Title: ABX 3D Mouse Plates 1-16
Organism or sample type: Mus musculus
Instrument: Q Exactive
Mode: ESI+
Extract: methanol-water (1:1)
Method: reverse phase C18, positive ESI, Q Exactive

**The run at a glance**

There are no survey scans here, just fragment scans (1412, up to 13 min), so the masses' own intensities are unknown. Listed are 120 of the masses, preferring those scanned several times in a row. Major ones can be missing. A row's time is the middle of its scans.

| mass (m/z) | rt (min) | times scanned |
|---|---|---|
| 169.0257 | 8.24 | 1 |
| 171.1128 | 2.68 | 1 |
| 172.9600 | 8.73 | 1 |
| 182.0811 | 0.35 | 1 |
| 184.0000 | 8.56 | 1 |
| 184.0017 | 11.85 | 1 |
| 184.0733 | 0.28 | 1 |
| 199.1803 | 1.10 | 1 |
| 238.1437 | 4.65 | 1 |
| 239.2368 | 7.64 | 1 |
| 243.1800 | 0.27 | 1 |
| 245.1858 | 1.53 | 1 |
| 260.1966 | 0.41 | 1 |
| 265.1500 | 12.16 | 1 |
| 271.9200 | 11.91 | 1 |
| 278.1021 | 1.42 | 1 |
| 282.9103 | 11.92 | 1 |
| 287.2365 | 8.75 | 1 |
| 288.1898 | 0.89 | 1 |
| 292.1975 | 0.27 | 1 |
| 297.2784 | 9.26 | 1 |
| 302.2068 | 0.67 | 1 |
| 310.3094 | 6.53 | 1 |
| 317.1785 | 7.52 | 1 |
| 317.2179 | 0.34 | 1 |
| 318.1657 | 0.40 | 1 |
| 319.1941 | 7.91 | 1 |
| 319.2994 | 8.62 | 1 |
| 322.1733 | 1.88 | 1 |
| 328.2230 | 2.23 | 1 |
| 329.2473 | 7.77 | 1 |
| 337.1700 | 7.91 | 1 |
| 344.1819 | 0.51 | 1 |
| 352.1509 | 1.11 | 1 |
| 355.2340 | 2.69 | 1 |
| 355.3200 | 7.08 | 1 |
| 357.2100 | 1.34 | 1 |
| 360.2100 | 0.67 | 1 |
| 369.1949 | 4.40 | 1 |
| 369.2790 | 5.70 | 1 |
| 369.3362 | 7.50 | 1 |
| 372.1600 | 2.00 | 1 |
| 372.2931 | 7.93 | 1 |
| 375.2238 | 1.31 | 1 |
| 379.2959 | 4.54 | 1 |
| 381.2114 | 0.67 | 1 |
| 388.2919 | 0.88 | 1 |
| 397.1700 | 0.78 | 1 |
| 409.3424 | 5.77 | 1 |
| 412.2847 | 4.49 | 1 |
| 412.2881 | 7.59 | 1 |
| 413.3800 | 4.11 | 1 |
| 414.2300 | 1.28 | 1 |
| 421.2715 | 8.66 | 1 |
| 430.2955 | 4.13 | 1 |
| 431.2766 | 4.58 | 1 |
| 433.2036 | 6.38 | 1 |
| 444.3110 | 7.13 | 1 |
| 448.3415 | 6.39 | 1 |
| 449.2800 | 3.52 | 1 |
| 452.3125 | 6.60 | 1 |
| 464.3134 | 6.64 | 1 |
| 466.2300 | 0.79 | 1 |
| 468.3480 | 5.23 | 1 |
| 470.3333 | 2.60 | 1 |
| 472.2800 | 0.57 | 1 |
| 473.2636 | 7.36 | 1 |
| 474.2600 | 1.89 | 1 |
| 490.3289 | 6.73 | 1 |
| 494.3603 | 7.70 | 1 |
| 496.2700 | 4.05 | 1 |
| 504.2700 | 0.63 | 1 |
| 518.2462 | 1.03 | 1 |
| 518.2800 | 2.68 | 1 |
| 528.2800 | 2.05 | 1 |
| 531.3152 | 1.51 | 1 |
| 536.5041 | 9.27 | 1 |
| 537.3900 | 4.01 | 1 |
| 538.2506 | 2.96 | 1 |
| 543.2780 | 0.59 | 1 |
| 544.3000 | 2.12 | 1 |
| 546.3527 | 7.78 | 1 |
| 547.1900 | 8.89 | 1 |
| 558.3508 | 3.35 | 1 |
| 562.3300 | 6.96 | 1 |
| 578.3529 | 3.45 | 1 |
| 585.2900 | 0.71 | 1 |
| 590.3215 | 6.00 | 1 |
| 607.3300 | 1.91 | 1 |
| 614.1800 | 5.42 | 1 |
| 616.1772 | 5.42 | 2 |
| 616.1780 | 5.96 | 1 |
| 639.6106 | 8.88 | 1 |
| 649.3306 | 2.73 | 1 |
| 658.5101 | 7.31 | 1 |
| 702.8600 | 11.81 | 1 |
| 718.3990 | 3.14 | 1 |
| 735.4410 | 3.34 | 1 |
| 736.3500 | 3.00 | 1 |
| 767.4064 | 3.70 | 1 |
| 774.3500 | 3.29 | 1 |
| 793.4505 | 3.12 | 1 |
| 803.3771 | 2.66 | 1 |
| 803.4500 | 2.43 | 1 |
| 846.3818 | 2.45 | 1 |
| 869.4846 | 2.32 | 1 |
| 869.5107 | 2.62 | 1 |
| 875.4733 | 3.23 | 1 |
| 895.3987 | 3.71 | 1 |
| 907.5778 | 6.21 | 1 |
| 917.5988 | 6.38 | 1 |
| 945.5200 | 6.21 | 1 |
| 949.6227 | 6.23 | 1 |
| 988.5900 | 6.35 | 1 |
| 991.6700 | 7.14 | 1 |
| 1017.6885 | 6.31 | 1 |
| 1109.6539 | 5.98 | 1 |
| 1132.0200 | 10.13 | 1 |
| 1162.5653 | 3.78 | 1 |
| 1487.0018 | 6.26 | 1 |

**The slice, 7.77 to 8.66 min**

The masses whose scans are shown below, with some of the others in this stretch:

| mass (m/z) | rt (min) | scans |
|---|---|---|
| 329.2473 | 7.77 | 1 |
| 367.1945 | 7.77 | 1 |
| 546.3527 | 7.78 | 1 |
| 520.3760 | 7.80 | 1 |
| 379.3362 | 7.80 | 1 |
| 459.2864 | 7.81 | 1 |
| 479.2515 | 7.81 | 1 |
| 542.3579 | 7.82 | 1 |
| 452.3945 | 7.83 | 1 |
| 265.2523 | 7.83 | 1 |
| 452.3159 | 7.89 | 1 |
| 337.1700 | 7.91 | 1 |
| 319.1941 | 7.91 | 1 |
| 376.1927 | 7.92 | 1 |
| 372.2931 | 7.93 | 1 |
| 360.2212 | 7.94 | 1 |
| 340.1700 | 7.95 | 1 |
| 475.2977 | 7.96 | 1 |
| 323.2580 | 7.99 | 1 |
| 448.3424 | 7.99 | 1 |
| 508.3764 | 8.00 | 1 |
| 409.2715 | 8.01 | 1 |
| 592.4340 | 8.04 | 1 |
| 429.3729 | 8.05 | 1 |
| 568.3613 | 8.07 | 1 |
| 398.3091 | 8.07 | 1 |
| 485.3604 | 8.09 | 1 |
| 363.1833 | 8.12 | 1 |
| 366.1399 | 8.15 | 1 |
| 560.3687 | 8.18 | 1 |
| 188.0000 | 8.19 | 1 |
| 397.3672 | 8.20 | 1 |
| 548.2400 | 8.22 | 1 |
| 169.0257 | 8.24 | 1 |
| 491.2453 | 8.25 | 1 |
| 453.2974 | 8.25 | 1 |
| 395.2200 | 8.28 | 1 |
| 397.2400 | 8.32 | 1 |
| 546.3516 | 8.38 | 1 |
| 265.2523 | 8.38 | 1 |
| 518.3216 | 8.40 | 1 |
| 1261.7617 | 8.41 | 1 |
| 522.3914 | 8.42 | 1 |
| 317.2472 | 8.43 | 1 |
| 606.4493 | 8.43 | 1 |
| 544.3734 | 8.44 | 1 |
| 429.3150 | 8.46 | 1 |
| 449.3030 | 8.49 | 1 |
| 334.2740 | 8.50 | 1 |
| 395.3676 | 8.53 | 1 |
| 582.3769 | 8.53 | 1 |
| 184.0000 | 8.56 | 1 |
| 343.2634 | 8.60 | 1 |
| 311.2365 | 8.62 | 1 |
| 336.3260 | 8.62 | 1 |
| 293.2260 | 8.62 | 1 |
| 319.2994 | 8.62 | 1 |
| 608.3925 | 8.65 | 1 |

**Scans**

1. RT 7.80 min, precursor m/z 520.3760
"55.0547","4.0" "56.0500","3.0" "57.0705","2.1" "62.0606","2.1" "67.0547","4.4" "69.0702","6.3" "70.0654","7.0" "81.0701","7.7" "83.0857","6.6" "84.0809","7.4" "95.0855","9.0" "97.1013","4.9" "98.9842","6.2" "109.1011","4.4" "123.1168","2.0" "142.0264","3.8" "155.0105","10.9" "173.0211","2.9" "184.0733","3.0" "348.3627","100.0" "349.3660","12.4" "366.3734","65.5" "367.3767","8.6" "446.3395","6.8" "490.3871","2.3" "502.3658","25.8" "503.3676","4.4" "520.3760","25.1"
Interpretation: Probably LPE O-22:2, C27H54NO6P, as [M+H]+. (p = 0.88).
Peak formulas, by exact mass: m/z 520.3760 precursor | m/z 502.3658 C27H53NO5P+ | m/z 446.3395 C24H49NO4P+ | m/z 366.3734 C24H48NO+ | m/z 348.3627 C24H46N+ | m/z 155.0105 C3H8O5P+ | m/z 109.1011 C8H13+ | m/z 98.9842 H4O4P+ | m/z 97.1013 C7H13+ | m/z 95.0855 C7H11+ | m/z 84.0809 C5H10N+ | m/z 83.0857 C6H11+ | m/z 81.0701 C6H9+ | m/z 70.0654 C4H8N+ | m/z 69.0702 C5H9+ | m/z 67.0547 C5H7+ | m/z 55.0547 C4H7+

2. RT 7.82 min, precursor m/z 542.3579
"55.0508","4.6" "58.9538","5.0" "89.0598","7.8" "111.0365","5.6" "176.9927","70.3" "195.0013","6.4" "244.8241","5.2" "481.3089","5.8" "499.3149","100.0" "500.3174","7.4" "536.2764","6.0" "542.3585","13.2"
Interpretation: Elutes with scan 1, and together they fit one molecule, C27H54NO6P, as [M+H]+ there and [M+Na]+ here. Probably LPE O-22:2, C27H54NO6P, as [M+Na]+. (p = 0.80).
Peak formulas, by exact mass: m/z 542.3585 precursor | m/z 499.3149 C25H49NaO6P+ | m/z 176.9927 C3H7NaO5P+

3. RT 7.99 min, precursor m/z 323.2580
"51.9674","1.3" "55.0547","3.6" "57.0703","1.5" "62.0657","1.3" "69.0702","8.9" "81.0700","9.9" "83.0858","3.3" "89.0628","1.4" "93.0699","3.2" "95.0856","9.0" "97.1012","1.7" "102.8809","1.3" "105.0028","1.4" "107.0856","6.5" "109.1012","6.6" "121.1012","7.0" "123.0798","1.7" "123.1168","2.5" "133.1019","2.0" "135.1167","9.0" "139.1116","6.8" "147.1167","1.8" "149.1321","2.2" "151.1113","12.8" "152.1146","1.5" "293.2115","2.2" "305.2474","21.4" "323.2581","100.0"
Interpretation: Ion formula C20H35O3+; adduct and structure open. (p = 1.00). Likely class: Hydroxy acids and derivatives.
Peak formulas, by exact mass: m/z 323.2581 precursor | m/z 305.2474 C20H33O2+ | m/z 293.2115 C18H29O3+ | m/z 151.1113 C10H15O+ | m/z 149.1321 C11H17+ | m/z 147.1167 C11H15+ | m/z 139.1116 C9H15O+ | m/z 135.1167 C10H15+ | m/z 133.1019 C10H13+ | m/z 123.1168 C9H15+ | m/z 123.0798 C8H11O+ | m/z 121.1012 C9H13+ | m/z 109.1012 C8H13+ | m/z 107.0856 C8H11+ | m/z 97.1012 C7H13+ | m/z 95.0856 C7H11+ | m/z 93.0699 C7H9+ | m/z 83.0858 C6H11+ | m/z 81.0700 C6H9+ | m/z 69.0702 C5H9+ | m/z 57.0703 C4H9+ | m/z 55.0547 C4H7+

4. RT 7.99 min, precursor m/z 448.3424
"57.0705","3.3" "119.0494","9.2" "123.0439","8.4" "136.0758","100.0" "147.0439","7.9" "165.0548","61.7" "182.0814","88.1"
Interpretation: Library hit: CCCCCCCCCCCCCCCCCC(=O)NC(Cc1ccc(O)cc1)C(=O)O; C27H45NO4; [M+H]+. The spectrum does not place double bonds or branches.
Peak formulas, by exact mass: m/z 182.0814 C9H12NO3+ | m/z 165.0548 C9H9O3+ | m/z 147.0439 C9H7O2+ | m/z 136.0758 C8H10NO+ | m/z 123.0439 C7H7O2+ | m/z 119.0494 C8H7O+

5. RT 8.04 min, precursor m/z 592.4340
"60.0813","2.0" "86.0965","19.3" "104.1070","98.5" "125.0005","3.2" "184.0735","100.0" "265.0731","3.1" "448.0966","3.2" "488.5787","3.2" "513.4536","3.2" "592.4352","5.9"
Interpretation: Lipid: LPC 23:1 (C31H62NO7P, [M+H]+).
Peak formulas, by exact mass: m/z 592.4352 precursor | m/z 184.0735 C5H15NO4P+ | m/z 104.1070 C5H14NO+ | m/z 86.0965 C5H12N+

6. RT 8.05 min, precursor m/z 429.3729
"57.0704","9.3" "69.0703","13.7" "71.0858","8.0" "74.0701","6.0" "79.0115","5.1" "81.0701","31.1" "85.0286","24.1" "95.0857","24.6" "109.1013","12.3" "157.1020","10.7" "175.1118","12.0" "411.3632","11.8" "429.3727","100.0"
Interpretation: Ion formula C29H49O2+; adduct and structure open. (p = 1.00). Likely class: Steroids and steroid derivatives.
Peak formulas, by exact mass: m/z 429.3727 precursor | m/z 411.3632 C29H47O+ | m/z 175.1118 C12H15O+ | m/z 157.1020 C12H13+ | m/z 109.1013 C8H13+ | m/z 95.0857 C7H11+ | m/z 85.0286 C4H5O2+ | m/z 81.0701 C6H9+ | m/z 71.0858 C5H11+ | m/z 69.0703 C5H9+ | m/z 57.0704 C4H9+

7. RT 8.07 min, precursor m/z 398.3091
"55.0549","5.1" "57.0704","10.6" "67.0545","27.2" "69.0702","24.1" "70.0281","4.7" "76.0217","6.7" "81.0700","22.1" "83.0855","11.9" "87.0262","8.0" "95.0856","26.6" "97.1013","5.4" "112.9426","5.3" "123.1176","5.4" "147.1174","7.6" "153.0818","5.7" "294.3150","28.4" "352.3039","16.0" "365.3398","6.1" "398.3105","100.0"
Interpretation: Best ion formula, uncertain: C23H44NO2S+. (p = 0.70).
Peak formulas, by exact mass: m/z 398.3105 precursor | m/z 352.3039 C22H42NS+ | m/z 294.3150 C20H40N+ | m/z 147.1174 C11H15+ | m/z 123.1176 C9H15+ | m/z 97.1013 C7H13+ | m/z 95.0856 C7H11+ | m/z 87.0262 C4H7S+ | m/z 83.0855 C6H11+ | m/z 81.0700 C6H9+ | m/z 76.0217 C2H6NS+ | m/z 70.0281 C3H4NO+ | m/z 69.0702 C5H9+ | m/z 67.0545 C5H7+ | m/z 57.0704 C4H9+ | m/z 55.0549 C4H7+
Structure candidates for C23H43NO2S [M+H]+, most likely first: CCCCCCCCC=CCCCCCCCCCC1NC(C(=O)O)CS1 (in silico): 15% | something else: 85%

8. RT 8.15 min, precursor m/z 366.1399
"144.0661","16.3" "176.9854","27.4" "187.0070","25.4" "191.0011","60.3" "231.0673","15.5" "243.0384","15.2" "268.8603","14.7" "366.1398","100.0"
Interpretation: Best ion formula, uncertain: C14H24NO10+. This scan alone may not settle the call.

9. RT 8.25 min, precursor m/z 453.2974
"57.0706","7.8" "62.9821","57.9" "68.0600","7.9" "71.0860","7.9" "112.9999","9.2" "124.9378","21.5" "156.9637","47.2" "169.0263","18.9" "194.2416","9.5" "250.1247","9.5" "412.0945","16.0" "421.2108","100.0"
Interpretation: Ion formula C22H46O7P+; adduct and structure open. Another ion of the same compound would help confirm this. Some main peaks are unassigned, so the spectrum may be mixed.

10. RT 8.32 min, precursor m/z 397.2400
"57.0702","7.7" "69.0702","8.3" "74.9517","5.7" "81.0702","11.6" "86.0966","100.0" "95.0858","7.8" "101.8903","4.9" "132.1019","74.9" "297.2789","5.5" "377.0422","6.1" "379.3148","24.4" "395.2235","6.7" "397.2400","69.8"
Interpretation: Fragments with one fitting formula: 132.1019 C6H14NO2+, 95.0858 C7H11+, 86.0966 C5H12N+, 81.0702 C6H9+, 69.0702 C5H9+, 57.0702 C4H9+. Formula: undetermined. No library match.

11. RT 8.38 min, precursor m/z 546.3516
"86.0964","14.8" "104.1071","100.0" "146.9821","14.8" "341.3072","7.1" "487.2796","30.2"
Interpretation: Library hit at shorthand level: LPC 18:0 | C26H54NO7P | [M+Na]+.
Peak formulas, by exact mass: m/z 487.2796 C23H45NaO7P+ | m/z 146.9821 C2H5NaO4P+ | m/z 104.1071 C5H14NO+ | m/z 86.0964 C5H12N+

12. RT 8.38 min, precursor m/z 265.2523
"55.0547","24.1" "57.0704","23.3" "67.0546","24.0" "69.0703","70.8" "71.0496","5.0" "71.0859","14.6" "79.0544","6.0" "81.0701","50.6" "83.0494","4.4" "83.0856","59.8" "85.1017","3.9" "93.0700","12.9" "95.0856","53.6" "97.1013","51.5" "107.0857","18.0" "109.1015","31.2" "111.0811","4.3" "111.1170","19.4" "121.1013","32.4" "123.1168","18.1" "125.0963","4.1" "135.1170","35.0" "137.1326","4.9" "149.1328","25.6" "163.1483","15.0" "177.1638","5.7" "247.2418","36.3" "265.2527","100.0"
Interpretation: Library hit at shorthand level: FA 18:1 | C18H34O2 | [M+H-H2O]+. Double-bond position and branching are not determined. (fatty acid).
Peak formulas, by exact mass: m/z 265.2527 precursor | m/z 247.2418 C18H31+ | m/z 177.1638 C13H21+ | m/z 163.1483 C12H19+ | m/z 149.1328 C11H17+ | m/z 137.1326 C10H17+ | m/z 135.1170 C10H15+ | m/z 125.0963 C8H13O+ | m/z 123.1168 C9H15+ | m/z 121.1013 C9H13+ | m/z 111.1170 C8H15+ | m/z 111.0811 C7H11O+ | m/z 109.1015 C8H13+ | m/z 107.0857 C8H11+ | m/z 97.1013 C7H13+ | m/z 95.0856 C7H11+ | m/z 93.0700 C7H9+ | m/z 85.1017 C6H13+ | m/z 83.0856 C6H11+ | m/z 81.0701 C6H9+ | m/z 79.0544 C6H7+ | m/z 71.0859 C5H11+ | m/z 71.0496 C4H7O+ | m/z 69.0703 C5H9+ | m/z 67.0546 C5H7+ | m/z 57.0704 C4H9+ | m/z 55.0547 C4H7+

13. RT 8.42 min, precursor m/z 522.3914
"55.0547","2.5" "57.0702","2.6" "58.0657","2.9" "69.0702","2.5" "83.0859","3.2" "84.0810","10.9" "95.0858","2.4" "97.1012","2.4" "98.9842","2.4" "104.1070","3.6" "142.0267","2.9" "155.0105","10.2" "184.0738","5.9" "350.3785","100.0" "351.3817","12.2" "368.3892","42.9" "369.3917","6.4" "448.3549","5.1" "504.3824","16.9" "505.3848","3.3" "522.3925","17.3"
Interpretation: Tentatively the lipid LPE O-22:1 (C27H56NO6P, [M+H]+). (p = 0.87).
Peak formulas, by exact mass: m/z 522.3925 precursor | m/z 504.3824 C27H55NO5P+ | m/z 448.3549 C24H51NO4P+ | m/z 368.3892 C24H50NO+ | m/z 350.3785 C24H48N+ | m/z 184.0738 C5H15NO4P+ | m/z 155.0105 C3H8O5P+ | m/z 84.0810 C5H10N+

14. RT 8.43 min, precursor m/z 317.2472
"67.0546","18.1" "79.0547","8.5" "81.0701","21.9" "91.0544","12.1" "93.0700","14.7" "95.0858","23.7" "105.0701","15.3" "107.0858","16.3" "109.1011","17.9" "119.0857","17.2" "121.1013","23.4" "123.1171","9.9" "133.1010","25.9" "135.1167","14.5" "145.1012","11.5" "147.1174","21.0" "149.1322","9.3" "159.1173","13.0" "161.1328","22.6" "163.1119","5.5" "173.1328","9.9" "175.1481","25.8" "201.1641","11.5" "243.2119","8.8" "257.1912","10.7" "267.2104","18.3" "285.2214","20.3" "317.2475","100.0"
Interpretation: Ion formula C21H33O2+; adduct and structure open. (p = 1.00).
Peak formulas, by exact mass: m/z 317.2475 precursor | m/z 285.2214 C20H29O+ | m/z 267.2104 C20H27+ | m/z 243.2119 C18H27+ | m/z 201.1641 C15H21+ | m/z 175.1481 C13H19+ | m/z 173.1328 C13H17+ | m/z 163.1119 C11H15O+ | m/z 161.1328 C12H17+ | m/z 159.1173 C12H15+ | m/z 149.1322 C11H17+ | m/z 147.1174 C11H15+ | m/z 145.1012 C11H13+ | m/z 135.1167 C10H15+ | m/z 133.1010 C10H13+ | m/z 123.1171 C9H15+ | m/z 121.1013 C9H13+ | m/z 119.0857 C9H11+ | m/z 109.1011 C8H13+ | m/z 107.0858 C8H11+ | m/z 105.0701 C8H9+ | m/z 95.0858 C7H11+ | m/z 93.0700 C7H9+ | m/z 91.0544 C7H7+ | m/z 81.0701 C6H9+ | m/z 79.0547 C6H7+ | m/z 67.0546 C5H7+

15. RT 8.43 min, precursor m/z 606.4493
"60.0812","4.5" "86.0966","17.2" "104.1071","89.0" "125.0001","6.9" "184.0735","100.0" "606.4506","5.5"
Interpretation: LPC 24:1, C32H64NO7P, [M+H]+; lysophosphatidylcholine by its class-specific fragments.
Peak formulas, by exact mass: m/z 606.4506 precursor | m/z 184.0735 C5H15NO4P+ | m/z 125.0001 C2H6O4P+ | m/z 104.1071 C5H14NO+ | m/z 86.0966 C5H12N+ | m/z 60.0812 C3H10N+

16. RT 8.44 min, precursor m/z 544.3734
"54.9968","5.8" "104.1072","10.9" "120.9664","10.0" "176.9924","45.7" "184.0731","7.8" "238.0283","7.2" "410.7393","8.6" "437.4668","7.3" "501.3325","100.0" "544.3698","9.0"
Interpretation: Comes out with scan 13, and together they fit one molecule, C27H56NO6P, as [M+H]+ there and [M+Na]+ here. Tentatively the lipid LPE O-22:1 (C27H56NO6P, [M+Na]+). (p = 0.59).
Peak formulas, by exact mass: m/z 544.3698 precursor | m/z 501.3325 C25H51NaO6P+ | m/z 176.9924 C3H7NaO5P+ | m/z 104.1072 C5H14NO+

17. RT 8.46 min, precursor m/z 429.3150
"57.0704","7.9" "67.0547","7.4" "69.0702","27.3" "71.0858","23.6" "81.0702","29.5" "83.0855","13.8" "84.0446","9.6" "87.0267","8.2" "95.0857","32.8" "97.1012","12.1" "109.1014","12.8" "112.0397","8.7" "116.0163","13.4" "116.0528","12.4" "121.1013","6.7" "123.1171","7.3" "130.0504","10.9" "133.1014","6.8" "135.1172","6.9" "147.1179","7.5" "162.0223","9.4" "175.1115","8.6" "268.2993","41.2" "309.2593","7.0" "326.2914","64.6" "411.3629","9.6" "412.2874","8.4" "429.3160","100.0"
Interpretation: Fragments with one fitting formula: 135.1172 C10H15+, 133.1014 C10H13+, 130.0504 C5H8NO3+, 123.1171 C9H15+, 121.1013 C9H13+, 112.0397 C5H6NO2+, 109.1014 C8H13+, 97.1012 C7H13+, 95.0857 C7H11+, 84.0446 C4H6NO+, 83.0855 C6H11+, 81.0702 C6H9+, 71.0858 C5H11+, 69.0702 C5H9+, 67.0547 C5H7+, 57.0704 C4H9+. Formula: undetermined. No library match.

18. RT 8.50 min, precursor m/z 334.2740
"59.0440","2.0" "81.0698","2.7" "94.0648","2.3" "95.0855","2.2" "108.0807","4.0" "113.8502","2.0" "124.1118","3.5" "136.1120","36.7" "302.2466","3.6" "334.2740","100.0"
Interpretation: Ion formula C21H36NO2+; adduct and structure open. (p = 1.00).
Peak formulas, by exact mass: m/z 334.2740 precursor | m/z 136.1120 C9H14N+ | m/z 124.1118 C8H14N+ | m/z 108.0807 C7H10N+ | m/z 95.0855 C7H11+ | m/z 94.0648 C6H8N+ | m/z 81.0698 C6H9+

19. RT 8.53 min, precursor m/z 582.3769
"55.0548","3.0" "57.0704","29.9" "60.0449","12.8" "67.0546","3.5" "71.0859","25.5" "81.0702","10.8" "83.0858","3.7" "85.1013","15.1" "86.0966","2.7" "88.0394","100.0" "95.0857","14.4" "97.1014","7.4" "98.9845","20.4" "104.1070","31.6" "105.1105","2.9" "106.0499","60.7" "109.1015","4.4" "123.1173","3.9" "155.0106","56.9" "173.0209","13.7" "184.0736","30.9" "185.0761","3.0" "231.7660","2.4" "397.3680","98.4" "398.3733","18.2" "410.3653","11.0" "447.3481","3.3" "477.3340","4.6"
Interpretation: [M+H]+ of LPS 22:0, C28H56NO9P. (p = 0.93).
Peak formulas, by exact mass: m/z 477.3340 C25H50O6P+ | m/z 397.3680 C25H49O3+ | m/z 184.0736 C5H15NO4P+ | m/z 173.0209 C3H10O6P+ | m/z 155.0106 C3H8O5P+ | m/z 109.1015 C8H13+ | m/z 106.0499 C3H8NO3+ | m/z 104.1070 C5H14NO+ | m/z 98.9845 H4O4P+ | m/z 97.1014 C7H13+ | m/z 95.0857 C7H11+ | m/z 88.0394 C3H6NO2+ | m/z 85.1013 C6H13+ | m/z 81.0702 C6H9+ | m/z 71.0859 C5H11+ | m/z 60.0449 C2H6NO+ | m/z 57.0704 C4H9+

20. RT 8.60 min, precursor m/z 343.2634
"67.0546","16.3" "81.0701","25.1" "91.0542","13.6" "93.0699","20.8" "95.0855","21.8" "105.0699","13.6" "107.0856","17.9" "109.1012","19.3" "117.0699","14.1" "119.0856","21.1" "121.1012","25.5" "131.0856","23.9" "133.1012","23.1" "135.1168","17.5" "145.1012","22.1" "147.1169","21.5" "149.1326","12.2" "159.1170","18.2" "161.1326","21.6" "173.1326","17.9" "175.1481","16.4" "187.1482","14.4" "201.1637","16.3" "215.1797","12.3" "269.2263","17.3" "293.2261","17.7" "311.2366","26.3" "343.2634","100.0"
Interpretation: Ion formula C23H35O2+; adduct and structure open. (p = 1.00). Likely class: Fatty Acyls.
Peak formulas, by exact mass: m/z 343.2634 precursor | m/z 311.2366 C22H31O+ | m/z 293.2261 C22H29+ | m/z 269.2263 C20H29+ | m/z 215.1797 C16H23+ | m/z 201.1637 C15H21+ | m/z 187.1482 C14H19+ | m/z 175.1481 C13H19+ | m/z 173.1326 C13H17+ | m/z 161.1326 C12H17+ | m/z 159.1170 C12H15+ | m/z 149.1326 C11H17+ | m/z 147.1169 C11H15+ | m/z 145.1012 C11H13+ | m/z 135.1168 C10H15+ | m/z 133.1012 C10H13+ | m/z 131.0856 C10H11+ | m/z 121.1012 C9H13+ | m/z 119.0856 C9H11+ | m/z 117.0699 C9H9+ | m/z 109.1012 C8H13+ | m/z 107.0856 C8H11+ | m/z 105.0699 C8H9+ | m/z 95.0855 C7H11+ | m/z 93.0699 C7H9+ | m/z 91.0542 C7H7+ | m/z 81.0701 C6H9+ | m/z 67.0546 C5H7+

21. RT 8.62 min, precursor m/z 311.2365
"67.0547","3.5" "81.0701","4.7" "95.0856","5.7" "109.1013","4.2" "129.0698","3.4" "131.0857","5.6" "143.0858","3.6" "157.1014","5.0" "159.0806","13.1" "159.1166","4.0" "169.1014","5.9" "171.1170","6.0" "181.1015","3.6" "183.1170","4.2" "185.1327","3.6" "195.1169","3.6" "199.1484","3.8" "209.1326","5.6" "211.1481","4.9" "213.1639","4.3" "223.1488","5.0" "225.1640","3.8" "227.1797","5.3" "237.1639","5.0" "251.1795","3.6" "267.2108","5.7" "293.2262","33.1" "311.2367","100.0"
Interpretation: Ion formula C22H31O+; adduct and structure open. (p = 0.99).
Peak formulas, by exact mass: m/z 311.2367 precursor | m/z 293.2262 C22H29+ | m/z 267.2108 C20H27+ | m/z 251.1795 C19H23+ | m/z 237.1639 C18H21+ | m/z 227.1797 C17H23+ | m/z 225.1640 C17H21+ | m/z 223.1488 C17H19+ | m/z 213.1639 C16H21+ | m/z 211.1481 C16H19+ | m/z 209.1326 C16H17+ | m/z 199.1484 C15H19+ | m/z 195.1169 C15H15+ | m/z 185.1327 C14H17+ | m/z 183.1170 C14H15+ | m/z 181.1015 C14H13+ | m/z 171.1170 C13H15+ | m/z 169.1014 C13H13+ | m/z 159.1166 C12H15+ | m/z 159.0806 C11H11O+ | m/z 157.1014 C12H13+ | m/z 143.0858 C11H11+ | m/z 131.0857 C10H11+ | m/z 129.0698 C10H9+ | m/z 109.1013 C8H13+ | m/z 95.0856 C7H11+ | m/z 81.0701 C6H9+ | m/z 67.0547 C5H7+

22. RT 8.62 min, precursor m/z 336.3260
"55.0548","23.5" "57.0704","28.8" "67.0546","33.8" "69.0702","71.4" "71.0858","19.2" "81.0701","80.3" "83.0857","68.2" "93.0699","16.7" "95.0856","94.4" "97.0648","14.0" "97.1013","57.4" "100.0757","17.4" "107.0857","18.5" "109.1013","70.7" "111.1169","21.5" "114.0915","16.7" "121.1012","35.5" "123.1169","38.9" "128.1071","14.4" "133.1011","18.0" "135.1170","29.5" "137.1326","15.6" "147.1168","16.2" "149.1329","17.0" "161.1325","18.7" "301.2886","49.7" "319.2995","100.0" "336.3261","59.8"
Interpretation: Tentatively the lipid FA 22:2 amide (C22H41NO, [M+H]+). (p = 0.51).
Peak formulas, by exact mass: m/z 336.3261 precursor | m/z 319.2995 C22H39O+ | m/z 301.2886 C22H37+ | m/z 161.1325 C12H17+ | m/z 149.1329 C11H17+ | m/z 147.1168 C11H15+ | m/z 137.1326 C10H17+ | m/z 135.1170 C10H15+ | m/z 133.1011 C10H13+ | m/z 128.1071 C7H14NO+ | m/z 123.1169 C9H15+ | m/z 121.1012 C9H13+ | m/z 114.0915 C6H12NO+ | m/z 111.1169 C8H15+ | m/z 109.1013 C8H13+ | m/z 107.0857 C8H11+ | m/z 100.0757 C5H10NO+ | m/z 97.1013 C7H13+ | m/z 97.0648 C6H9O+ | m/z 95.0856 C7H11+ | m/z 93.0699 C7H9+ | m/z 83.0857 C6H11+ | m/z 81.0701 C6H9+ | m/z 71.0858 C5H11+ | m/z 69.0702 C5H9+ | m/z 67.0546 C5H7+ | m/z 57.0704 C4H9+ | m/z 55.0548 C4H7+

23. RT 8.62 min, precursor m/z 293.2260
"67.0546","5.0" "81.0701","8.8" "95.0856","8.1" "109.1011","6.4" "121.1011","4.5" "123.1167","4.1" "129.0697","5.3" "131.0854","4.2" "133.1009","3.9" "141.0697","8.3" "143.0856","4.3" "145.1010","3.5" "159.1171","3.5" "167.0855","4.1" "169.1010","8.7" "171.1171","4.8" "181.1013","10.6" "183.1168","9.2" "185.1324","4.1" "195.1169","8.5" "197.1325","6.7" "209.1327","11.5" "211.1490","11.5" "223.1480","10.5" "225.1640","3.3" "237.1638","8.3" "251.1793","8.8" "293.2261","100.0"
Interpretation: Ion formula C22H29+; adduct and structure open. Another ion of the same compound would help confirm this. (p = 0.97).
Peak formulas, by exact mass: m/z 293.2261 precursor | m/z 251.1793 C19H23+ | m/z 237.1638 C18H21+ | m/z 225.1640 C17H21+ | m/z 223.1480 C17H19+ | m/z 211.1490 C16H19+ | m/z 209.1327 C16H17+ | m/z 197.1325 C15H17+ | m/z 195.1169 C15H15+ | m/z 185.1324 C14H17+ | m/z 183.1168 C14H15+ | m/z 181.1013 C14H13+ | m/z 171.1171 C13H15+ | m/z 169.1010 C13H13+ | m/z 167.0855 C13H11+ | m/z 159.1171 C12H15+ | m/z 145.1010 C11H13+ | m/z 143.0856 C11H11+ | m/z 141.0697 C11H9+ | m/z 133.1009 C10H13+ | m/z 131.0854 C10H11+ | m/z 129.0697 C10H9+ | m/z 123.1167 C9H15+ | m/z 121.1011 C9H13+ | m/z 109.1011 C8H13+ | m/z 95.0856 C7H11+ | m/z 81.0701 C6H9+ | m/z 67.0546 C5H7+

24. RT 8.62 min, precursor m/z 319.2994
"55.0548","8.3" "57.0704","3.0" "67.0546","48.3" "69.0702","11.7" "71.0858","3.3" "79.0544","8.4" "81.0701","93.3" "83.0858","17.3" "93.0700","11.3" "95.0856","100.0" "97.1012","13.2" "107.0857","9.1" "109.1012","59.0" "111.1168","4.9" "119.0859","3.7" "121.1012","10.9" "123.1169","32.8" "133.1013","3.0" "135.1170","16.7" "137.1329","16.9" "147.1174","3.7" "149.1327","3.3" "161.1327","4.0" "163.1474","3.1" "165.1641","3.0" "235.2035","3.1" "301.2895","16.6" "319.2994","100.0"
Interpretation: Appears at about the same time as scan 22, and the two masses fit one molecule, C22H41NO, as [M+H]+ there and [M+H-NH3]+ here. That would make the ion C22H39O+.
Peak formulas, by exact mass: m/z 319.2994 precursor | m/z 301.2895 C22H37+ | m/z 137.1329 C10H17+ | m/z 135.1170 C10H15+ | m/z 123.1169 C9H15+ | m/z 121.1012 C9H13+ | m/z 111.1168 C8H15+ | m/z 109.1012 C8H13+ | m/z 107.0857 C8H11+ | m/z 97.1012 C7H13+ | m/z 95.0856 C7H11+ | m/z 93.0700 C7H9+ | m/z 83.0858 C6H11+ | m/z 81.0701 C6H9+ | m/z 79.0544 C6H7+ | m/z 69.0702 C5H9+ | m/z 67.0546 C5H7+ | m/z 55.0548 C4H7+

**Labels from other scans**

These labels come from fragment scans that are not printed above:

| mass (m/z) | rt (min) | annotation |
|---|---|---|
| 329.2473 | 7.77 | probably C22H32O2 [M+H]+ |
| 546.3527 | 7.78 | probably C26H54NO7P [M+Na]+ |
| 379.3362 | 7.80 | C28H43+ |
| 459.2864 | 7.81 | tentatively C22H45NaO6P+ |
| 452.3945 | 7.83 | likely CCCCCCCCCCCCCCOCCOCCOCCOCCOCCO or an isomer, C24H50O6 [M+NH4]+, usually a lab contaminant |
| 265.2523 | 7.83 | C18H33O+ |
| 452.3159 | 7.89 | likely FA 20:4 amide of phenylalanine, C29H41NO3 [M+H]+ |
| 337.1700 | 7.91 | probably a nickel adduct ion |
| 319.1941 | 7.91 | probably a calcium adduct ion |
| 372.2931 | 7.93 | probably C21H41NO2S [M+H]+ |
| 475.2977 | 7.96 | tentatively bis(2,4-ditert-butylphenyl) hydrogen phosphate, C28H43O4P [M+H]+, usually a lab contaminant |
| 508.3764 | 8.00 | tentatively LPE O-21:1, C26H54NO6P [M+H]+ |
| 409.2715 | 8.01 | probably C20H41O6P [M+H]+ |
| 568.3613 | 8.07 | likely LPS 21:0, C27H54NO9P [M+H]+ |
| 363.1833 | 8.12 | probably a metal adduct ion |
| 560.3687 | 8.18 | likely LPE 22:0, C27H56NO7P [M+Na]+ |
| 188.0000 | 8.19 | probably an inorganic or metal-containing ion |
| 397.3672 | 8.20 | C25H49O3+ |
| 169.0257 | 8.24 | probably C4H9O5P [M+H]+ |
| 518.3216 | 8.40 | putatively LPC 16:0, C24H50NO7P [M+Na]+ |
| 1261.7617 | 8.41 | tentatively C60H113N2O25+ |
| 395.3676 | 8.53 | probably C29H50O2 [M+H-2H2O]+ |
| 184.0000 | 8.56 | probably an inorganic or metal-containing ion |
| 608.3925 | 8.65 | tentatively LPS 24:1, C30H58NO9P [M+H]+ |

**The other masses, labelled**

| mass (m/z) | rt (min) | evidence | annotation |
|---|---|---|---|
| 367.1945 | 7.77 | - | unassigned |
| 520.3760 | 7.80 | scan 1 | likely LPE O-22:2, C27H54NO6P [M+H]+ |
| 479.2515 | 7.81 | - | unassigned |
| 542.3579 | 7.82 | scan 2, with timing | probably [M+Na]+ of the molecule that gives 520.3760 (likely LPE O-22:2) |
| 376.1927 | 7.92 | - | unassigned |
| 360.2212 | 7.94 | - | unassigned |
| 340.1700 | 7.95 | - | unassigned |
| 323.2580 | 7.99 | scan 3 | C20H35O3+ |
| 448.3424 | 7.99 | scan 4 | putatively CCCCCCCCCCCCCCCCCC(=O)NC(Cc1ccc(O)cc1)C(=O)O or an isomer, C27H45NO4 [M+H]+ |
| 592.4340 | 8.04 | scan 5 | LPC 23:1, C31H62NO7P [M+H]+ |
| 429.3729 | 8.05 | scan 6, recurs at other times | C29H49O2+ (perhaps background, or a peak's tail) |
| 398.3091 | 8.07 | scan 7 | tentatively C23H44NO2S+ |
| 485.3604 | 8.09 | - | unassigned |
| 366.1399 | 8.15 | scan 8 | tentatively C14H24NO10+ |
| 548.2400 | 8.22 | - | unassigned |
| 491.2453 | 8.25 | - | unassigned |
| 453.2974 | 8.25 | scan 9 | probably C22H46O7P+ (the spectrum may be mixed) |
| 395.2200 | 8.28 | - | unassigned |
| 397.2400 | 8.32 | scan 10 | unassigned |
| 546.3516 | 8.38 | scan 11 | putatively LPC 18:0, C26H54NO7P [M+Na]+ |
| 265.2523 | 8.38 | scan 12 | putatively FA 18:1, C18H34O2 [M+H-H2O]+ |
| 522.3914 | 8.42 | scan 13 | tentatively LPE O-22:1, C27H56NO6P [M+H]+ |
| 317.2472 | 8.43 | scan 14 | C21H33O2+ |
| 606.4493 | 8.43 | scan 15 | LPC 24:1, C32H64NO7P [M+H]+ |
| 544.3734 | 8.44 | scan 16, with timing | probably [M+Na]+ of the molecule that gives 522.3914 (tentatively LPE O-22:1) |
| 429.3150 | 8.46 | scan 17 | unassigned |
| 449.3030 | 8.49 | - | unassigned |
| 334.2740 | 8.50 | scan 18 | C21H36NO2+ |
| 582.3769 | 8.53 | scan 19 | LPS 22:0, C28H56NO9P [M+H]+ |
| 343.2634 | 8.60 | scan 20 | C23H35O2+ |
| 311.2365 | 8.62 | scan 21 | C22H31O+ |
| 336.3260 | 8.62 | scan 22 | tentatively FA 22:2 amide, C22H41NO [M+H]+, usually a lab contaminant |
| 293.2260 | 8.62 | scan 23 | probably C22H29+ |
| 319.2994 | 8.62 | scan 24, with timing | probably [M+H-NH3]+ of the molecule that gives 336.3260 (tentatively FA 22:2 amide), usually a lab contaminant |

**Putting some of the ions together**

- At 7.80 min, 2 masses probably come from one molecule, likely LPE O-22:2 (C27H54NO6P): 520.3760 [M+H]+ and 542.3579 [M+Na]+.
- At 8.42 min, 2 masses probably come from one molecule, tentatively LPE O-22:1 (C27H56NO6P): 522.3914 [M+H]+ and 544.3734 [M+Na]+.
- At 8.62 min, 2 masses probably come from one molecule, tentatively FA 22:2 amide (C22H41NO), usually a lab contaminant: 336.3260 [M+H]+ and 319.2994 [M+H-NH3]+.